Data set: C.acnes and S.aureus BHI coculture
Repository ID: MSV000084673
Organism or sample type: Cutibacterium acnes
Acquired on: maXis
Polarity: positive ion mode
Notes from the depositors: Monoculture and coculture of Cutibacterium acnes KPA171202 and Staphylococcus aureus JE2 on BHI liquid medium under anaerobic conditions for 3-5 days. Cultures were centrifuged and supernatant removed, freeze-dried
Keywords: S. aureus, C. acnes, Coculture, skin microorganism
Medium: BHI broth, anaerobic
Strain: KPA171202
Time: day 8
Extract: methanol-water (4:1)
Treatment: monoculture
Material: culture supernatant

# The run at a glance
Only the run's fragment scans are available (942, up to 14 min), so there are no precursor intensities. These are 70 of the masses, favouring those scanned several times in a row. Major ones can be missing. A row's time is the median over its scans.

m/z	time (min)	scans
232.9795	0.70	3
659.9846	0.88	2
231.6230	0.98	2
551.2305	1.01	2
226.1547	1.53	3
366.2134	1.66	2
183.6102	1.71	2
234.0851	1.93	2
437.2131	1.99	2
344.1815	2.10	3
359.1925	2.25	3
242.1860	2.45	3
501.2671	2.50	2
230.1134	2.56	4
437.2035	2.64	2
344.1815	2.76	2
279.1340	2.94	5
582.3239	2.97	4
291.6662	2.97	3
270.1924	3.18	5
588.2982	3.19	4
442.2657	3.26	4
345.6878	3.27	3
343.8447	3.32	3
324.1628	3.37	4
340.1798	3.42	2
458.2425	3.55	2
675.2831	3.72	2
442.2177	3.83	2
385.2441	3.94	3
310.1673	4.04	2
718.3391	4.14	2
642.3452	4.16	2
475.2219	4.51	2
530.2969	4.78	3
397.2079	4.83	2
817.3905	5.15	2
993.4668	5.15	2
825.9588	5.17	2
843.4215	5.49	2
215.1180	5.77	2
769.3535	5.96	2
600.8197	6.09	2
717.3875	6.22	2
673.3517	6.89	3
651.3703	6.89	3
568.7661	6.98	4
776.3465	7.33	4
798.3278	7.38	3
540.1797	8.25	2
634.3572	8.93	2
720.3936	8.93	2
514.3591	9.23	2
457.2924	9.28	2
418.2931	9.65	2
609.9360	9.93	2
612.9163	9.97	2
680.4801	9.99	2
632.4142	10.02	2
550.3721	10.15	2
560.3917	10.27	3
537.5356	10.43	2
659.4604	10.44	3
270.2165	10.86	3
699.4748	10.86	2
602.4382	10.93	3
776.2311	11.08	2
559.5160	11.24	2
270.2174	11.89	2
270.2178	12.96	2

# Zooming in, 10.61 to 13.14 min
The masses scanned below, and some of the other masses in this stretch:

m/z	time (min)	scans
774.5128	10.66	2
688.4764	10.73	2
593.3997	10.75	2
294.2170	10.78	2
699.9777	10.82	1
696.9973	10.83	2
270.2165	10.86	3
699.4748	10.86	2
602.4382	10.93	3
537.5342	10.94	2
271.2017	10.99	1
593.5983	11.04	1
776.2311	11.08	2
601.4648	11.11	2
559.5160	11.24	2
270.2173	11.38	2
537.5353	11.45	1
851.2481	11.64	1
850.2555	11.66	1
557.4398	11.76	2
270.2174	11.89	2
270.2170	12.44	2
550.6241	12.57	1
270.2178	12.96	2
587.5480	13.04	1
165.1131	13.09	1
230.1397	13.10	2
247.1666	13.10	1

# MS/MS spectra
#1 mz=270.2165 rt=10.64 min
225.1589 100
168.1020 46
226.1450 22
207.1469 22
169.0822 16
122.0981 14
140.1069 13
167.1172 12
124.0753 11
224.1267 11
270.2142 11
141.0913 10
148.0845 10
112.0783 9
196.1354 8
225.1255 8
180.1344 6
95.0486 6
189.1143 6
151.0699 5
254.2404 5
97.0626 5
Ion C14H28N3O2+, likely [M+H]+ of C14H27N3O2; structure open. This scan alone may not settle the call.
Assigned peaks: 95.0486 C6H7O+; 124.0753 C7H10NO+; 140.1069 C8H14NO+; 141.0913 C8H13O2+; 167.1172 C9H15N2O+; 168.1020 C9H14NO2+; 225.1589 C12H21N2O2+ (loss of C2H7N); 270.2142 precursor

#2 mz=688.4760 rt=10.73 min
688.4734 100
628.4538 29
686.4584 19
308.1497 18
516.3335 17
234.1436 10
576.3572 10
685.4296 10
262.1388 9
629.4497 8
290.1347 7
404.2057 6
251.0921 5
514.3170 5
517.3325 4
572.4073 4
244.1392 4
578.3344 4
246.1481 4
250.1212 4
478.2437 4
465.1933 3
Neutral losses: C2H4O2 to 628.4538.

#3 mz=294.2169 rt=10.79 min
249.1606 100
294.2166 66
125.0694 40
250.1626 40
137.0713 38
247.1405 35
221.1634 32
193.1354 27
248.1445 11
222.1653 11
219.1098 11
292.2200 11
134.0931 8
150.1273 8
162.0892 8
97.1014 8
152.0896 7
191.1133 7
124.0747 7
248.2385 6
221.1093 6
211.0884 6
Ion formula probably C16H28N3O2+. This scan alone may not settle the call.

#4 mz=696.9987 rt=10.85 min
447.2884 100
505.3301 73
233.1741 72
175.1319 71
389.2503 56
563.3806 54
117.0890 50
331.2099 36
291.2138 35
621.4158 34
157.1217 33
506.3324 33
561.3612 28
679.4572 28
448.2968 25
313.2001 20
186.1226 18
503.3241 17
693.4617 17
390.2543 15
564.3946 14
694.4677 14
Fragments with one fitting formula: 157.1217 C9H17O2+.

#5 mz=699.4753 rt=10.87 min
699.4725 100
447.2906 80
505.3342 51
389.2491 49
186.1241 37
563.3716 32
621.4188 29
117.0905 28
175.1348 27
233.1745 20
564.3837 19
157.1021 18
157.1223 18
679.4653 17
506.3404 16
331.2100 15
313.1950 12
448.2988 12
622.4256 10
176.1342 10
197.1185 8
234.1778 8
Neutral losses: HF to 679.4653. Fragments with one fitting formula: 157.1223 C9H17O2+, 117.0905 C6H13O2+.

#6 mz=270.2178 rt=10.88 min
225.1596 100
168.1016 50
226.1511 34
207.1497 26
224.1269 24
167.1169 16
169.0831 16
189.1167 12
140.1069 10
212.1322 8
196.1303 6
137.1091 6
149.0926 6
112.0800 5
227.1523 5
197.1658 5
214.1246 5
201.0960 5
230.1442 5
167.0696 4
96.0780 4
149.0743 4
Ion C14H28N3O2+, likely [M+H]+ of C14H27N3O2; structure open. This scan alone may not settle the call.
Assigned peaks: 140.1069 C8H14NO+; 167.1169 C9H15N2O+; 168.1016 C9H14NO2+; 225.1596 C12H21N2O2+ (loss of C2H7N)

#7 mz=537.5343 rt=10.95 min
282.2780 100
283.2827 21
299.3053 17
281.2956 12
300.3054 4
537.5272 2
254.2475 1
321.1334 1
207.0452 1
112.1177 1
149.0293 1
Tentatively N-[2-(hexadecanoylamino)ethyl]hexadecanamide, CCCCCCCCCCCCCCCC(=O)NCCNC(=O)CCCCCCCCCCCCCCC or a related isomer (C34H68N2O2, [M+H]+). Class: Fatty Acyls.
Assigned peaks: 282.2780 C18H36NO+; 299.3053 C18H39N2O+; 537.5272 precursor

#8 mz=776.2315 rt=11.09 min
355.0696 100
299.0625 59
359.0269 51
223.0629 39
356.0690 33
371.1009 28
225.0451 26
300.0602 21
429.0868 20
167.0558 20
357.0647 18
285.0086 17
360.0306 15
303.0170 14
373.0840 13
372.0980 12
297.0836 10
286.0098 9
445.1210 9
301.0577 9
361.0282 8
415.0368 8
Likely siloxane background ion.

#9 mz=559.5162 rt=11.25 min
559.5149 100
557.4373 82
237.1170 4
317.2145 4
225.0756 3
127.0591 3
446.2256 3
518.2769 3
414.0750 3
Ion formula C34H68N2NaO2+; adduct and structure open. Another ion of the same compound would help confirm this.

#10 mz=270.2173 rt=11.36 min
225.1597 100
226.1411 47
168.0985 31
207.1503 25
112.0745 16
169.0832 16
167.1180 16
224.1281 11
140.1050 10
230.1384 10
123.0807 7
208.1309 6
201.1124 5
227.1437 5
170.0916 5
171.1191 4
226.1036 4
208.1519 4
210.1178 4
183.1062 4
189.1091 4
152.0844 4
Ion formula probably C14H28N3O2+. This scan alone may not settle the call.

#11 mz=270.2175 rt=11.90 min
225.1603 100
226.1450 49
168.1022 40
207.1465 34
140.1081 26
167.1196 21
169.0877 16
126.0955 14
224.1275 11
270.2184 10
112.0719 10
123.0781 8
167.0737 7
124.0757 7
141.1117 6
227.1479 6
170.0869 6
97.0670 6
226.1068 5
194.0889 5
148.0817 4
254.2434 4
Ion formula probably C14H28N3O2+. This scan alone may not settle the call.

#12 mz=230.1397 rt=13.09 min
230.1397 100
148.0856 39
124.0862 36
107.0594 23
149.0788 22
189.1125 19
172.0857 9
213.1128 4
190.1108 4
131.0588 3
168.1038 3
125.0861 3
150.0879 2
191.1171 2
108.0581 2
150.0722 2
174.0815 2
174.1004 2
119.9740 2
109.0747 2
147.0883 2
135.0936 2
Ion formula C12H16N5+; adduct and structure open. Class: Diazines.
Assigned peaks: 107.0594 C6H7N2+; 109.0747 C6H9N2+; 124.0862 C6H10N3+; 131.0588 C8H7N2+ (loss of C4H9N3); 148.0856 C8H10N3+ (loss of C4H6N2); 172.0857 C10H10N3+ (loss of C2H6N2); 189.1125 C10H13N4+ (loss of C2H3N); 213.1128 C12H13N4+ (loss of NH3); 230.1397 precursor

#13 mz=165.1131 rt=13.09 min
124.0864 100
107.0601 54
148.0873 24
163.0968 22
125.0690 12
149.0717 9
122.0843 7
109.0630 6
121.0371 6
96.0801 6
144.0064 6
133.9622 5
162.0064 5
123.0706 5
Ion formula C8H13N4+; adduct and structure open.
Assigned peaks: 96.0801 C6H10N+ (loss of C2H3N3); 107.0601 C6H7N2+ (loss of C2H6N2); 124.0864 C6H10N3+ (loss of C2H3N)

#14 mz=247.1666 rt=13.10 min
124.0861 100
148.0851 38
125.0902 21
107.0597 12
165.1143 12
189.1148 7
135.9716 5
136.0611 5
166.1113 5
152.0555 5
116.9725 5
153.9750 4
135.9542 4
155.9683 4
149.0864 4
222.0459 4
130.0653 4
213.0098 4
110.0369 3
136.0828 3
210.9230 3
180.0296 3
Ion formula C12H19N6+; adduct and structure open. Another ion of the same compound would help confirm this.
Assigned peaks: 107.0597 C6H7N2+; 124.0861 C6H10N3+; 136.0611 C5H6N5+

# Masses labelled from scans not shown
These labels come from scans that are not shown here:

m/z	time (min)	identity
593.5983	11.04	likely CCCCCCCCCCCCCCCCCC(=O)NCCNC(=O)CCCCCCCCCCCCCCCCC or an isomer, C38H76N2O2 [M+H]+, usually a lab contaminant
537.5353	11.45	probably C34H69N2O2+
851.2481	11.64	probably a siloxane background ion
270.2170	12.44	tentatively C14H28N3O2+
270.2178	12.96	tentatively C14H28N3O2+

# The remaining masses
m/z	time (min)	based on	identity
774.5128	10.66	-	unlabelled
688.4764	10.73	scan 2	unlabelled
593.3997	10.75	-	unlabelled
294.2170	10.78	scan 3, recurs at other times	tentatively C16H28N3O2+ (perhaps background, or a peak's tail)
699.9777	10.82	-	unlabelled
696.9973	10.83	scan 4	unlabelled
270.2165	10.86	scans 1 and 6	probably C14H27N3O2 [M+H]+
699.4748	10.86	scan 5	unlabelled
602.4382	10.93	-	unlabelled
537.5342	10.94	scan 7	tentatively N-[2-(hexadecanoylamino)ethyl]hexadecanamide or an isomer, C34H68N2O2 [M+H]+, usually a lab contaminant
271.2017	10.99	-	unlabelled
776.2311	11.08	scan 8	probably a siloxane background ion
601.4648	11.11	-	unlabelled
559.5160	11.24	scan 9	probably C34H68N2NaO2+
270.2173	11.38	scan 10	tentatively C14H28N3O2+
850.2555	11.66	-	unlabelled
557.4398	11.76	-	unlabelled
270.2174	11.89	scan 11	tentatively C14H28N3O2+
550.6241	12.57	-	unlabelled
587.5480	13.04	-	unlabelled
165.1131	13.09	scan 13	C8H13N4+
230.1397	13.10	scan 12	C12H16N5+
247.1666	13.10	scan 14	probably C12H19N6+